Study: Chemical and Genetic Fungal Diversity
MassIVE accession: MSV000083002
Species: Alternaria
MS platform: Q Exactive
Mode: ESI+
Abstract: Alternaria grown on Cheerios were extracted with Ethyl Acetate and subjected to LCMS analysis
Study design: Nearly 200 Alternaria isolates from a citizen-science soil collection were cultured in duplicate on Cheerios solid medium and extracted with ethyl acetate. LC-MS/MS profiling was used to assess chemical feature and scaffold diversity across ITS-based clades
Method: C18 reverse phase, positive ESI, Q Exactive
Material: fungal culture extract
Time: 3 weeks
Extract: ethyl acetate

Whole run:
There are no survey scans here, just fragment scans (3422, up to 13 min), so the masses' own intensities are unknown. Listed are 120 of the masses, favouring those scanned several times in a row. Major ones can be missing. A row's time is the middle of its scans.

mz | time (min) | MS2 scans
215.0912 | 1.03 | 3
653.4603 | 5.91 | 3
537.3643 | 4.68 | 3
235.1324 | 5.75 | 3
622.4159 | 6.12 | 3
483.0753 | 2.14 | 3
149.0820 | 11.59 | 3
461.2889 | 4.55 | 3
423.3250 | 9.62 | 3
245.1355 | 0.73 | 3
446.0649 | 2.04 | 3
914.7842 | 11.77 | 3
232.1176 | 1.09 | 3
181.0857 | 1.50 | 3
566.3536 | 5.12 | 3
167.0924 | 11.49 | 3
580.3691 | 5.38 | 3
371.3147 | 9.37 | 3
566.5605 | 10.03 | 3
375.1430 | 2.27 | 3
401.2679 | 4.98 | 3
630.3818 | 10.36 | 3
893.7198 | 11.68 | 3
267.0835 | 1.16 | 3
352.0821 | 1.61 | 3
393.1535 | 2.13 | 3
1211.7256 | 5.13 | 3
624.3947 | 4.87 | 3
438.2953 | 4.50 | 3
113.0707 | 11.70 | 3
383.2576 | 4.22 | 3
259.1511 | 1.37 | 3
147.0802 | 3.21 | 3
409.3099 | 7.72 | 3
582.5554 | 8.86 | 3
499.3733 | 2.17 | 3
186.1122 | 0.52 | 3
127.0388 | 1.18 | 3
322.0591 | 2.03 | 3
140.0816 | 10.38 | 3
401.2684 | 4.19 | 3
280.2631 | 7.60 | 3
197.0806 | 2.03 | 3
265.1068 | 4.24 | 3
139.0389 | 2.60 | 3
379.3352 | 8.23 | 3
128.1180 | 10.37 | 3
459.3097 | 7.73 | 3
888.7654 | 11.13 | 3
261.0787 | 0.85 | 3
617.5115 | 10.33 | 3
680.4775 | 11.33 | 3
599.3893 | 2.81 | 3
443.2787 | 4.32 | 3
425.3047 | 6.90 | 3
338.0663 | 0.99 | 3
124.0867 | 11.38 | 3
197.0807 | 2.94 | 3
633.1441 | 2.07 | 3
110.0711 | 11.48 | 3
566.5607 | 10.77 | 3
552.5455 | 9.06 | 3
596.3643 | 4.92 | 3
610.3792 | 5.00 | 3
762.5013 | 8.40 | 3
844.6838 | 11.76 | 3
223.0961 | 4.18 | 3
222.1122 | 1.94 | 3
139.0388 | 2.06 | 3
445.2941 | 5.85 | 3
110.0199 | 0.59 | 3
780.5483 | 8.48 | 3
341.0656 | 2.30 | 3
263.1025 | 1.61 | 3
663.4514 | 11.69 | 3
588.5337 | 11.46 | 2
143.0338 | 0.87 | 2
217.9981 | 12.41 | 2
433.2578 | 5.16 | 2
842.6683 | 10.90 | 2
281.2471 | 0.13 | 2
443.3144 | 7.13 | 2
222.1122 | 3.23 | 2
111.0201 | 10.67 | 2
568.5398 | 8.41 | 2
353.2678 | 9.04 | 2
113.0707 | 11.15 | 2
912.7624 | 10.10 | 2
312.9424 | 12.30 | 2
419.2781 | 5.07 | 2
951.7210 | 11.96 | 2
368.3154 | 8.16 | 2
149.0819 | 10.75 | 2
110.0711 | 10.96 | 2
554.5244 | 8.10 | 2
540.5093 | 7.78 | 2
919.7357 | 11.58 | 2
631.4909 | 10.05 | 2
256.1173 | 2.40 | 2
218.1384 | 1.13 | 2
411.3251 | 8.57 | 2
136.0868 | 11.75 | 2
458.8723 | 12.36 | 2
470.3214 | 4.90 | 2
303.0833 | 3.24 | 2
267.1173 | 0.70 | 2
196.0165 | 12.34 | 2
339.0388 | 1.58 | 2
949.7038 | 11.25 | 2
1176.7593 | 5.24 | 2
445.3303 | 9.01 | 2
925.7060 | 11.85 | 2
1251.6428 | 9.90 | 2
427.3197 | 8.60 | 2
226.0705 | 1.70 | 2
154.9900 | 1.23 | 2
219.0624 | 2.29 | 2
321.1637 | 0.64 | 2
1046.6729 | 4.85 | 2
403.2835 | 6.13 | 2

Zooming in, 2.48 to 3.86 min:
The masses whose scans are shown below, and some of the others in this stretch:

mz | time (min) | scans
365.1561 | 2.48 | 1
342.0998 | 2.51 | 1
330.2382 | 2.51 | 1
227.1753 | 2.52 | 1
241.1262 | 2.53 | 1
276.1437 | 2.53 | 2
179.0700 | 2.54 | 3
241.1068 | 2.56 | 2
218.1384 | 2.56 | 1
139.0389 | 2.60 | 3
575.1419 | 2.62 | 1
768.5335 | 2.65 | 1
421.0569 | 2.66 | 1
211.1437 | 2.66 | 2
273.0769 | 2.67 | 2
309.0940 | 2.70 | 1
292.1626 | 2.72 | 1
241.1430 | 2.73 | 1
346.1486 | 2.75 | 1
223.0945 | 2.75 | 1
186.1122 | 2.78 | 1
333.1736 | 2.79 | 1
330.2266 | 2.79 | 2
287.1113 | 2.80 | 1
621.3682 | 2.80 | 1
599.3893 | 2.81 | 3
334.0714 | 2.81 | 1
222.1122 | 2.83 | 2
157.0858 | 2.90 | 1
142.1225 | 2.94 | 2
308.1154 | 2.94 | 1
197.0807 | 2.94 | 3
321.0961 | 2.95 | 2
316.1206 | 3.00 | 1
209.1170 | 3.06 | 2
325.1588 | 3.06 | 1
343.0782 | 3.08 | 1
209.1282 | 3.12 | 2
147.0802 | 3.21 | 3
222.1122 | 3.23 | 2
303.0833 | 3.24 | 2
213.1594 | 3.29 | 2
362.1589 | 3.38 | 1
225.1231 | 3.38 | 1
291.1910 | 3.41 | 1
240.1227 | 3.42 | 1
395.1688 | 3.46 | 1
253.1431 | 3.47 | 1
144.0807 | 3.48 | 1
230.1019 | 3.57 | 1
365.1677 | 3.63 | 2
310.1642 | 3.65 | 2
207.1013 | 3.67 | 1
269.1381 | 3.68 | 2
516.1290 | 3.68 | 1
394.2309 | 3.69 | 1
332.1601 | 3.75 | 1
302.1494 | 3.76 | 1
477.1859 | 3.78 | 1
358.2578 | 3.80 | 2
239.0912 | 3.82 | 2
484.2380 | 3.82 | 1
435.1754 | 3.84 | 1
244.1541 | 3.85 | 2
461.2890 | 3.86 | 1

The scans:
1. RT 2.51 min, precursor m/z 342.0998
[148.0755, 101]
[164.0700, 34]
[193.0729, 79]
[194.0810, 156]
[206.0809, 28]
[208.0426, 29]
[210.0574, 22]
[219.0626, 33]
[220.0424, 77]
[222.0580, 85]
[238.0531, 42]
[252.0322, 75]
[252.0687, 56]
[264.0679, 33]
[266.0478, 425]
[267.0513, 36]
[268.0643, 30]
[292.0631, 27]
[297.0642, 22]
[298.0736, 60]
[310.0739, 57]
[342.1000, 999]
Best ion formula, uncertain: C15H20NO6S+.
Peaks:
  148.0755 = C9H10NO+
  164.0700 = C9H10NO2+
  193.0729 = C10H11NO3+•
  194.0810 = C10H12NO3+
  206.0809 = C11H12NO3+
  208.0426 = C10H10NO2S+
  210.0574 = C10H12NO2S+
  220.0424 = C11H10NO2S+
  222.0580 = C11H12NO2S+
  238.0531 = C11H12NO3S+
  252.0322 = C11H10NO4S+ (loss of C4H10O2)
  252.0687 = C12H14NO3S+ (loss of C3H6O3)
  264.0679 = C13H14NO3S+ (loss of C2H6O3)
  266.0478 = C12H12NO4S+ (loss of C3H8O2)
  268.0643 = C12H14NO4S+ (loss of C3H6O2)
  292.0631 = C14H14NO4S+
  298.0736 = C13H16NO5S+ (loss of C2H4O)
  310.0739 = C14H16NO5S+ (loss of CH4O)
  342.1000 = C15H20NO6S+ (precursor)

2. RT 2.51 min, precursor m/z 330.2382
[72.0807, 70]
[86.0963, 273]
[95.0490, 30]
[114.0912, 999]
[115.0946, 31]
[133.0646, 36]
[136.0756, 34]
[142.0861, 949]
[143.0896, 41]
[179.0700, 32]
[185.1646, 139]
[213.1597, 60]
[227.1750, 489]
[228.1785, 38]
Likely formula C16H31N3O4 ([M+H]+, ion C16H32N3O4+).
Peaks:
  72.0807 = C4H10N+
  86.0963 = C5H12N+
  114.0912 = C6H12NO+
  142.0861 = C7H12NO2+
  185.1646 = C10H21N2O+
  213.1597 = C11H21N2O2+
  227.1750 = C12H23N2O2+
Ranked candidates for C16H31N3O4 [M+H]+:
  Leu-Val-Val, CC(C)CC(N)C(=O)NC(C(=O)NC(C(=O)O)C(C)C)C(C)C, p=0.06
  Ile-Val-Val, CCC(C)C(N)C(=O)NC(C(=O)NC(C(=O)O)C(C)C)C(C)C, p=0.05
  other, p=0.89

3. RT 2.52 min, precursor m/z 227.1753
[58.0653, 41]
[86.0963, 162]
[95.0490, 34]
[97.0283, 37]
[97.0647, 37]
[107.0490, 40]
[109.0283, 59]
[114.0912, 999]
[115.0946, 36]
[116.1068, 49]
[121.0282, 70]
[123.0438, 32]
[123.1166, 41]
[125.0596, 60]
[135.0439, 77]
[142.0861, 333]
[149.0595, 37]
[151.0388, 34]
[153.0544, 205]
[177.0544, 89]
Best ion formula, uncertain: C12H23N2O2+.
Peaks:
  58.0653 = C3H8N+
  86.0963 = C5H12N+
  107.0490 = C7H7O+
  109.0283 = C6H5O2+
  114.0912 = C6H12NO+
  116.1068 = C6H14NO+
  121.0282 = C7H5O2+
  123.1166 = C9H15+
  125.0596 = C7H9O2+
  142.0861 = C7H12NO2+ (loss of C5H11N)

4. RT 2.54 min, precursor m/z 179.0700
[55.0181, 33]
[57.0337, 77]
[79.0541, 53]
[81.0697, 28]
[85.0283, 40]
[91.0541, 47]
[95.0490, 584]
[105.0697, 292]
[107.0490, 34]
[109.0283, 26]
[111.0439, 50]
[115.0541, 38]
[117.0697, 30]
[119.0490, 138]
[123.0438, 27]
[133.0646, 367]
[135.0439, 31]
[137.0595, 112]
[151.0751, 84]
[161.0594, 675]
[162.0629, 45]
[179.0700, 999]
The ion is C10H11O3+.
Peaks:
  55.0181 = C3H3O+
  57.0337 = C3H5O+
  79.0541 = C6H7+
  81.0697 = C6H9+ (loss of C4H2O3)
  85.0283 = C4H5O2+ (loss of C6H6O)
  91.0541 = C7H7+ (loss of C3H4O3)
  95.0490 = C6H7O+ (loss of C4H4O2)
  105.0697 = C8H9+ (loss of C2H2O3)
  107.0490 = C7H7O+ (loss of C3H4O2)
  111.0439 = C6H7O2+ (loss of C4H4O)
  115.0541 = C9H7+ (loss of CH2O2 + H2O)
  117.0697 = C9H9+ (loss of CH2O3)
  119.0490 = C8H7O+ (loss of C2H4O2)
  123.0438 = C7H7O2+ (loss of C3H4O)
  133.0646 = C9H9O+ (loss of CH2O2)
  135.0439 = C8H7O2+ (loss of C2H4O)
  137.0595 = C8H9O2+ (loss of C2H2O)
  151.0751 = C9H11O2+ (loss of CO)
  161.0594 = C10H9O2+ (loss of H2O)
  179.0700 = C10H11O3+ (precursor)

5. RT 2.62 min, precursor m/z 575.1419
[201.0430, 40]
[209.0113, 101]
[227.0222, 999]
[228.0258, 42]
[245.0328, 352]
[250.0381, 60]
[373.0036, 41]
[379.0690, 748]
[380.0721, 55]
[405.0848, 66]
Tentative formulas, best first: C24H31O14S+ 0.54. If right, neutral C24H30O14S, [M+H]+. If C24H31O14S+: fragments: 405.0848 C16H21O10S+, 379.0690 C14H19O10S+, 373.0036 C13H9O13+, 245.0328 C6H13O8S+, 227.0222 C6H11O7S+, 209.0113 C6H9O6S+, 201.0430 C5H13O6S+. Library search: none.

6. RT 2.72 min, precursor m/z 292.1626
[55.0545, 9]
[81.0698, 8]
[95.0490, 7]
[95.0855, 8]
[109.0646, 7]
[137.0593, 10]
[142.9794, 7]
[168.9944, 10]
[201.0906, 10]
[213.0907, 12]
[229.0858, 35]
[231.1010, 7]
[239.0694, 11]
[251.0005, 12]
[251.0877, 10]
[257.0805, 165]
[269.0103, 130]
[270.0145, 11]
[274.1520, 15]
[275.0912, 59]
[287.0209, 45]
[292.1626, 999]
Best ion formula, uncertain: C13H23N3NaO3+. This ion alone may not settle the call.

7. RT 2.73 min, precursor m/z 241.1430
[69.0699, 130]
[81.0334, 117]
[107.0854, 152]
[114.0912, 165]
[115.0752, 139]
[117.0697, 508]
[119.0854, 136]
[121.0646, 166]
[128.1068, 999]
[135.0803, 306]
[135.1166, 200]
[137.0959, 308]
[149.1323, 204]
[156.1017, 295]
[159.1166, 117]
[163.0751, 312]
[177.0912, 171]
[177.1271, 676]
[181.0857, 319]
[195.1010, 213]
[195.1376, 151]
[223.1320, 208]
Neutral losses: H2O to 223.1320, CH2O2 to 195.1376, C2H6O to 195.1010, CH2O2 + H2O to 177.1271. Low-mass fragments fit 149.1323 C11H17+, 137.0959 C9H13O+, 135.1166 C10H15+, 135.0803 C9H11O+, 121.0646 C8H9O+, 119.0854 C9H11+, 115.0752 C6H11O2+, 107.0854 C8H11+, 81.0334 C5H5O+, 69.0699 C5H9+. Formula: undetermined. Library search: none.

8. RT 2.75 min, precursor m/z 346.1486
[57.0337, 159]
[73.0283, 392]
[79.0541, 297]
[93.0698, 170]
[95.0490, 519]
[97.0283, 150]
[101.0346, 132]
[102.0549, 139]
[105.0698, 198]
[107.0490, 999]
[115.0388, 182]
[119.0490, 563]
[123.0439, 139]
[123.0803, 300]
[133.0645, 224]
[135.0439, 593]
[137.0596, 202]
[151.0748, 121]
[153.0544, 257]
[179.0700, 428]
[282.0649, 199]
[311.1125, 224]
Likely formula C15H20O8 ([M+NH4]+, ion C15H24NO8+).
Peaks:
  57.0337 = C3H5O+
  73.0283 = C3H5O2+
  79.0541 = C6H7+
  93.0698 = C7H9+
  95.0490 = C6H7O+
  97.0283 = C5H5O2+
  105.0698 = C8H9+
  107.0490 = C7H7O+
  115.0388 = C5H7O3+
  119.0490 = C8H7O+
  123.0439 = C7H7O2+
  123.0803 = C8H11O+
  133.0645 = C9H9O+
  135.0439 = C8H7O2+
  137.0596 = C8H9O2+
  151.0748 = C9H11O2+
  153.0544 = C8H9O3+
  179.0700 = C10H11O3+
  311.1125 = C15H19O7+ (loss of H2O + NH3)

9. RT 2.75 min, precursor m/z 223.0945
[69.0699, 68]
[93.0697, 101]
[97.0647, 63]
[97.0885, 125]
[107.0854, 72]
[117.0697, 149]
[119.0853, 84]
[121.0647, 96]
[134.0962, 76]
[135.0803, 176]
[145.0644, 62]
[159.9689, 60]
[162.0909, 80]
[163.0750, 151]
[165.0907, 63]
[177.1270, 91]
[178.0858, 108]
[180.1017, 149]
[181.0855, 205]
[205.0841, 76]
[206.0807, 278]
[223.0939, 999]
Likely formula C10H16O4 ([M+Na]+, ion C10H16NaO4+).
Peaks:
  69.0699 = C5H9+
  93.0697 = C7H9+
  97.0647 = C6H9O+
  107.0854 = C8H11+
  117.0697 = C9H9+
  119.0853 = C9H11+
  121.0647 = C8H9O+
  135.0803 = C9H11O+
  145.0644 = C10H9O+
  163.0750 = C10H11O2+
  165.0907 = C10H13O2+
  181.0855 = C10H13O3+
  205.0841 = C10H14NaO3+ (loss of H2O)
  223.0939 = C10H16NaO4+ (precursor)

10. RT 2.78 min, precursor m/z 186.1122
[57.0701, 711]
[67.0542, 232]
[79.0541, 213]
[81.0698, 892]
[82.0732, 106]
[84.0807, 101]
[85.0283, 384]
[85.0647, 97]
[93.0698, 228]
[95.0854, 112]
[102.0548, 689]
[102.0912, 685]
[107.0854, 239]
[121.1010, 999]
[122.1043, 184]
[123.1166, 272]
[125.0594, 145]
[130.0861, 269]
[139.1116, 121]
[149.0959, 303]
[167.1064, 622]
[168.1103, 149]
Likely formula C9H15NO3 ([M+H]+, ion C9H16NO3+). A better scan would help confirm this.
Peaks:
  57.0701 = C4H9+
  67.0542 = C5H7+
  79.0541 = C6H7+
  81.0698 = C6H9+
  84.0807 = C5H10N+
  85.0283 = C4H5O2+
  85.0647 = C5H9O+
  93.0698 = C7H9+ (loss of C2H7NO3)
  95.0854 = C7H11+ (loss of C2H5NO3)
  102.0548 = C4H8NO2+ (loss of C5H8O)
  102.0912 = C5H12NO+ (loss of C4H4O2)
  107.0854 = C8H11+ (loss of CH5NO3)
  125.0594 = C7H9O2+ (loss of C2H7NO)
  130.0861 = C6H12NO2+ (loss of C3H4O)

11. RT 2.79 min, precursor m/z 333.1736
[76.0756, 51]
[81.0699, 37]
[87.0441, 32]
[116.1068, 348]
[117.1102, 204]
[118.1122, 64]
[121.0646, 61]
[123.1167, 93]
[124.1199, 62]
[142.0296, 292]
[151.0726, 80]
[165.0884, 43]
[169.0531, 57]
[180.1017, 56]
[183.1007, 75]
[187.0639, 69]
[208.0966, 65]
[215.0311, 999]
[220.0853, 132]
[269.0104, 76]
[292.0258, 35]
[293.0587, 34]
Low-mass fragments fit 123.1167 C9H15+, 121.0646 C8H9O+, 116.1068 C6H14NO+, 76.0756 C3H10NO+. Formula: undetermined. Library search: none.

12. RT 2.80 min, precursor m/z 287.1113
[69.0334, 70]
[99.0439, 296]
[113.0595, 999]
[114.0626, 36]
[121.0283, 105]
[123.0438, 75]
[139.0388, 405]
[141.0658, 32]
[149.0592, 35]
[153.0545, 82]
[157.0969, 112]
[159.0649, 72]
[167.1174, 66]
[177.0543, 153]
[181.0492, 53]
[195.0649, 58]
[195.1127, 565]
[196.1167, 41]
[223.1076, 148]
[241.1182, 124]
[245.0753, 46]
Likely formula C13H18O7 ([M+H]+, ion C13H19O7+).
Peaks:
  69.0334 = C4H5O+
  99.0439 = C5H7O2+
  113.0595 = C6H9O2+
  121.0283 = C7H5O2+
  123.0438 = C7H7O2+
  139.0388 = C7H7O3+
  153.0545 = C8H9O3+
  159.0649 = C7H11O4+
  177.0543 = C10H9O3+
  181.0492 = C9H9O4+
  195.0649 = C10H11O4+ (loss of C3H8O3)

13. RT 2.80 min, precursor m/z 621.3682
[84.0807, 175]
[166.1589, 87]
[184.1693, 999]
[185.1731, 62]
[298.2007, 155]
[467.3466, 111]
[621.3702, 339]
Low-mass fragments fit 166.1589 C11H20N+, 84.0807 C5H10N+. Commonly read as 84.0807 (lysine or pipecolate immonium), though other structures fit. Formula: undetermined. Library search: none.

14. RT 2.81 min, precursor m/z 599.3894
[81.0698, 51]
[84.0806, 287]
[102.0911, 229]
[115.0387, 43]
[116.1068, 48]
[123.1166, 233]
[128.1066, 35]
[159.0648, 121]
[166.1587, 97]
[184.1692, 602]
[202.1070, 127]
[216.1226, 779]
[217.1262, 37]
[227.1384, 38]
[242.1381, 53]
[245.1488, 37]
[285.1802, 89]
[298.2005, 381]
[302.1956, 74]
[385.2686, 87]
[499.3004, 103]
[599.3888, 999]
Best ion formula, uncertain: C31H55N2O9+.
Peaks:
  81.0698 = C6H9+
  84.0806 = C5H10N+
  102.0911 = C5H12NO+
  115.0387 = C5H7O3+
  116.1068 = C6H14NO+
  123.1166 = C9H15+
  128.1066 = C7H14NO+
  159.0648 = C7H11O4+
  166.1587 = C11H20N+
  184.1692 = C11H22NO+
  202.1070 = C9H16NO4+
  216.1226 = C10H18NO4+
  227.1384 = C11H19N2O3+
  242.1381 = C12H20NO4+
  245.1488 = C11H21N2O4+
  285.1802 = C14H25N2O4+
  298.2005 = C16H28NO4+
  302.1956 = C15H28NO5+
  385.2686 = C20H37N2O5+
  499.3004 = C25H43N2O8+
  599.3888 = C31H55N2O9+ (precursor)

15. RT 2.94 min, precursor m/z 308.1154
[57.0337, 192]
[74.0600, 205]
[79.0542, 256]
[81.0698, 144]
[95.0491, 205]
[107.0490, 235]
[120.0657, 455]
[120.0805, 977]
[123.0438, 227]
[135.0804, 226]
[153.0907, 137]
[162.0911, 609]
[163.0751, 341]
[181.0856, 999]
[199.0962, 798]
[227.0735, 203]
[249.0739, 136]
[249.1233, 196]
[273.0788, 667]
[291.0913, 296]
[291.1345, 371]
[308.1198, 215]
The ion is C12H22NO6S+.
Peaks:
  57.0337 = C3H5O+
  79.0542 = C6H7+
  81.0698 = C6H9+
  95.0491 = C6H7O+
  107.0490 = C7H7O+
  123.0438 = C7H7O2+
  135.0804 = C9H11O+
  153.0907 = C9H13O2+
  162.0911 = C10H12NO+
  163.0751 = C10H11O2+
  181.0856 = C10H13O3+
  199.0962 = C10H15O4+
  227.0735 = C11H15O3S+
  273.0788 = C12H17O5S+ (loss of H2O + NH3)

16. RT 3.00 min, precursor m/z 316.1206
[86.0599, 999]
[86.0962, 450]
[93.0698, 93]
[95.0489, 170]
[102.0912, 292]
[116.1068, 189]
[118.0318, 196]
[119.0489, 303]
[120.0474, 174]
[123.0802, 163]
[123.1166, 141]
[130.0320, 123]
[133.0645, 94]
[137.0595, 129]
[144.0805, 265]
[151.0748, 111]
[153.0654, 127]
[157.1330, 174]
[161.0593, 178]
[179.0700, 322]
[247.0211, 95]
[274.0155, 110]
Likely formula C14H21NO5S ([M+H]+, ion C14H22NO5S+).
Peaks:
  86.0599 = C4H8NO+
  86.0962 = C5H12N+
  93.0698 = C7H9+
  95.0489 = C6H7O+
  102.0912 = C5H12NO+
  116.1068 = C6H14NO+
  118.0318 = C4H8NOS+
  119.0489 = C8H7O+
  120.0474 = C4H10NOS+
  123.0802 = C8H11O+
  123.1166 = C9H15+
  130.0320 = C5H8NOS+
  133.0645 = C9H9O+
  137.0595 = C8H9O2+
  144.0805 = C10H10N+
  151.0748 = C9H11O2+
  161.0593 = C10H9O2+
  179.0700 = C10H11O3+

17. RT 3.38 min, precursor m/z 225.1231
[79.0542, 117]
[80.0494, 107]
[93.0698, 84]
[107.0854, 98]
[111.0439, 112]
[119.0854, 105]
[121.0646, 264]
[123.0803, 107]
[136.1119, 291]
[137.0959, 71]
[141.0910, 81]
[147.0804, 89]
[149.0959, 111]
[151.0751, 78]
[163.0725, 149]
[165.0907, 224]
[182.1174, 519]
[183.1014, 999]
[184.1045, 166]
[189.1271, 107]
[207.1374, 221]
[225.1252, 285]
Likely formula C11H16N2O3 ([M+H]+, ion C11H17N2O3+).
Peaks:
  79.0542 = C6H7+
  80.0494 = C5H6N+
  93.0698 = C7H9+
  107.0854 = C8H11+
  111.0439 = C6H7O2+
  119.0854 = C9H11+
  121.0646 = C8H9O+
  123.0803 = C8H11O+
  136.1119 = C9H14N+ (loss of C2H3NO3)
  137.0959 = C9H13O+ (loss of C2H4N2O2)
  141.0910 = C8H13O2+ (loss of C3H4N2O)
  147.0804 = C10H11O+ (loss of CH6N2O2)
  149.0959 = C10H13O+ (loss of CH4N2O2)
  151.0751 = C9H11O2+ (loss of C2H6N2O)
  165.0907 = C10H13O2+ (loss of CH4N2O)
  182.1174 = C10H16NO2+ (loss of HNCO)
  183.1014 = C10H15O3+ (loss of CH2N2)
  225.1252 = C11H17N2O3+ (precursor)
Ranked candidates for C11H16N2O3 [M+H]+:
  Butalbital, C=CCC1(CC(C)C)C(=O)NC(=O)NC1=O, p=0.17
  Talbutal, C=CCC1(C(C)CC)C(=O)NC(=O)NC1=O, p=0.04
  other, p=0.79

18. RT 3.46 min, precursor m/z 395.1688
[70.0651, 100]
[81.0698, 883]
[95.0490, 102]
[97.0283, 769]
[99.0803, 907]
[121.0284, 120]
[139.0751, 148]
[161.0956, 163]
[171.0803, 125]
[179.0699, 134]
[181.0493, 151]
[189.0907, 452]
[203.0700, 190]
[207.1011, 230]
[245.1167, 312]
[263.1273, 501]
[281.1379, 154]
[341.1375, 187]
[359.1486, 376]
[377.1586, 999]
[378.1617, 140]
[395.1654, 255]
Likely formula C20H26O8 ([M+H]+, ion C20H27O8+).
Peaks:
  81.0698 = C6H9+
  95.0490 = C6H7O+
  97.0283 = C5H5O2+
  99.0803 = C6H11O+
  121.0284 = C7H5O2+
  139.0751 = C8H11O2+
  161.0956 = C11H13O+
  171.0803 = C12H11O+
  179.0699 = C10H11O3+
  181.0493 = C9H9O4+
  189.0907 = C12H13O2+
  203.0700 = C12H11O3+
  207.1011 = C12H15O3+
  245.1167 = C15H17O3+
  263.1273 = C15H19O4+
  281.1379 = C15H21O5+
  341.1375 = C20H21O5+ (loss of 3 H2O)
  359.1486 = C20H23O6+ (loss of 2 H2O)
  377.1586 = C20H25O7+ (loss of H2O)
  395.1654 = C20H27O8+ (precursor)

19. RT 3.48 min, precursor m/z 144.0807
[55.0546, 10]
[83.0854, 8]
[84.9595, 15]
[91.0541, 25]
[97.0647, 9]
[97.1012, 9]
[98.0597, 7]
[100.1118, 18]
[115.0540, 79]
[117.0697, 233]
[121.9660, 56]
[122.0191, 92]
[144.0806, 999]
The ion is C10H10N+.
Peaks:
  55.0546 = C4H7+ (loss of C6H3N)
  91.0541 = C7H7+ (loss of C3H3N)
  115.0540 = C9H7+ (loss of CH3N)
  117.0697 = C9H9+ (loss of HCN)
  144.0806 = C10H10N+ (precursor)

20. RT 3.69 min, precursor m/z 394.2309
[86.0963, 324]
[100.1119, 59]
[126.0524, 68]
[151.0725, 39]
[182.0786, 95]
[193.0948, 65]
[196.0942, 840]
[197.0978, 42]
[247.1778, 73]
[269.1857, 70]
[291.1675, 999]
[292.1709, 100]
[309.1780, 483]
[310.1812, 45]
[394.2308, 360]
Likely formula C18H33N3O5 ([M+Na]+, ion C18H33N3NaO5+).
Peaks:
  86.0963 = C5H12N+
  100.1119 = C6H14N+
  126.0524 = C4H9NNaO2+
  182.0786 = C7H13NNaO3+
  193.0948 = C8H14N2NaO2+
  196.0942 = C8H15NNaO3+
  247.1778 = C13H24N2NaO+
  269.1857 = C14H25N2O3+
  291.1675 = C14H24N2NaO3+
  309.1780 = C14H26N2NaO4+ (loss of C4H7NO)
  394.2308 = C18H33N3NaO5+ (precursor)

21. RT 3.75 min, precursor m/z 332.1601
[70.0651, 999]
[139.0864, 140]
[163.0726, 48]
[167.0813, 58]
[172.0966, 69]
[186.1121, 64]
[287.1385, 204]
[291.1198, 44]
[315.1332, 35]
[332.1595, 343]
Likely formula C17H21N3O4 ([M+H]+, ion C17H22N3O4+).
Peaks:
  70.0651 = C4H8N+
  139.0864 = C7H11N2O+
  167.0813 = C8H11N2O2+
  172.0966 = C8H14NO3+
  186.1121 = C9H16NO3+
  287.1385 = C16H19N2O3+ (loss of CH3NO)
  332.1595 = C17H22N3O4+ (precursor)
Ranked candidates for C17H21N3O4 [M+H]+:
  C=C(NC(=O)C1CCCN1)C(=O)NC(Cc1ccccc1)C(=O)O (in silico), p=0.11
  other, p=0.89

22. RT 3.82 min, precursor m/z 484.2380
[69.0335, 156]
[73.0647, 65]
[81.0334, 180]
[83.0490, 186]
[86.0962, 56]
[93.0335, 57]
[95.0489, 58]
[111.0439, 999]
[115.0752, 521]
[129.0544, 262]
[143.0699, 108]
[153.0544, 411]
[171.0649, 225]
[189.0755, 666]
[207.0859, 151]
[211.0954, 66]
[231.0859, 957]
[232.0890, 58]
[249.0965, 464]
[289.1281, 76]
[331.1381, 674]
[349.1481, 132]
Likely formula C20H34O12 ([M+NH4]+, ion C20H38NO12+).
Peaks:
  69.0335 = C4H5O+
  73.0647 = C4H9O+
  81.0334 = C5H5O+
  83.0490 = C5H7O+
  93.0335 = C6H5O+
  95.0489 = C6H7O+
  111.0439 = C6H7O2+
  115.0752 = C6H11O2+
  129.0544 = C6H9O3+
  143.0699 = C7H11O3+
  153.0544 = C8H9O3+
  171.0649 = C8H11O4+
  189.0755 = C8H13O5+
  207.0859 = C8H15O6+
  211.0954 = C11H15O4+
  231.0859 = C10H15O6+
  249.0965 = C10H17O7+
  289.1281 = C13H21O7+
  349.1481 = C15H25O9+

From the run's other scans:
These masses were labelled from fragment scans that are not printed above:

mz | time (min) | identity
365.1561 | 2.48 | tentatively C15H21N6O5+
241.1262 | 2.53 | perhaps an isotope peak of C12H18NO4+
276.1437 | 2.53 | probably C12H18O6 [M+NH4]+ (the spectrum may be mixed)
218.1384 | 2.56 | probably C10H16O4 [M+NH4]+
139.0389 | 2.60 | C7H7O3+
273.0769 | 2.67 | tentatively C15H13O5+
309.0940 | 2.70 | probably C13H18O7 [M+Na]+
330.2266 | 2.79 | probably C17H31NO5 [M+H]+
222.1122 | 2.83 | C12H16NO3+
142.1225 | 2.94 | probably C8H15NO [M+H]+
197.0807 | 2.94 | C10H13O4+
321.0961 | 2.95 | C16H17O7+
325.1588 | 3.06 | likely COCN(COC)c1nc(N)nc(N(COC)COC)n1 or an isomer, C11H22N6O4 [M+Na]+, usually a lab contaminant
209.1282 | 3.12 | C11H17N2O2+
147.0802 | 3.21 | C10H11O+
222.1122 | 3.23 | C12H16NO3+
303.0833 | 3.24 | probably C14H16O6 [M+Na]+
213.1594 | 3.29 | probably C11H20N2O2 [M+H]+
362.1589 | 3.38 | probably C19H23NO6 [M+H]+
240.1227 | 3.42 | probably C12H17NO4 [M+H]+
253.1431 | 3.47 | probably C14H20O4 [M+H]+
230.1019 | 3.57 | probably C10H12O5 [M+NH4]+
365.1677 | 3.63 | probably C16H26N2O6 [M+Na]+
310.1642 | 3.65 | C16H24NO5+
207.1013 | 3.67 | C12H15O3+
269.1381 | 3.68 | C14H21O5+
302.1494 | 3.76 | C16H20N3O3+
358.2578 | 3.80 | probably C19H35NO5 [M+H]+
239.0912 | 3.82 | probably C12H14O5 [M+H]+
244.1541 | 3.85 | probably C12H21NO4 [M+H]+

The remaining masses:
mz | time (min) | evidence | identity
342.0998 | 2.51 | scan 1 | tentatively C15H20NO6S+
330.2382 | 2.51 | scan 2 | probably C16H31N3O4 [M+H]+
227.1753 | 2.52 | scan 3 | tentatively C12H23N2O2+
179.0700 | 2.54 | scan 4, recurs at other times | C10H11O3+ (perhaps background, or a peak's tail)
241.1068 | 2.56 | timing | probably [M+H-H2O]+ of the molecule that gives 276.1437 (C12H18O6)
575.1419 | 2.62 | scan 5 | no label
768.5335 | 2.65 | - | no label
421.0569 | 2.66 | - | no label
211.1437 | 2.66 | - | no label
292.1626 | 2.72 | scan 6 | tentatively C13H23N3NaO3+
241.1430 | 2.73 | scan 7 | no label
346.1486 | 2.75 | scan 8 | probably C15H20O8 [M+NH4]+
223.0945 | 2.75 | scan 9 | probably C10H16O4 [M+Na]+
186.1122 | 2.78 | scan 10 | probably C9H15NO3 [M+H]+
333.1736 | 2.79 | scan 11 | no label
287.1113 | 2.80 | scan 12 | probably C13H18O7 [M+H]+
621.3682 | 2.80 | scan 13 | no label
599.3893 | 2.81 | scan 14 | tentatively C31H55N2O9+
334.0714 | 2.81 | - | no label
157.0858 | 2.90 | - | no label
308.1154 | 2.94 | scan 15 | C12H22NO6S+
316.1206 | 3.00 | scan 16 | probably C14H21NO5S [M+H]+
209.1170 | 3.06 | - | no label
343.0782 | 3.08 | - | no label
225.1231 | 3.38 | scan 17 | probably C11H16N2O3 [M+H]+
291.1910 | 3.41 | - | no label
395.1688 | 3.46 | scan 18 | probably C20H26O8 [M+H]+
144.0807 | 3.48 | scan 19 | C10H10N+
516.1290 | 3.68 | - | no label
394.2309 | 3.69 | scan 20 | probably C18H33N3O5 [M+Na]+
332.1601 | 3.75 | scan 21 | probably C17H21N3O4 [M+H]+
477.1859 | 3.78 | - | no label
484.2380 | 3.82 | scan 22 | probably C20H34O12 [M+NH4]+
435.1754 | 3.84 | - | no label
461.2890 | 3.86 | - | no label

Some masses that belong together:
- At 2.53 min, 2 masses probably come from one molecule, C12H18O6: 276.1437 [M+NH4]+ and 241.1068 [M+H-H2O]+.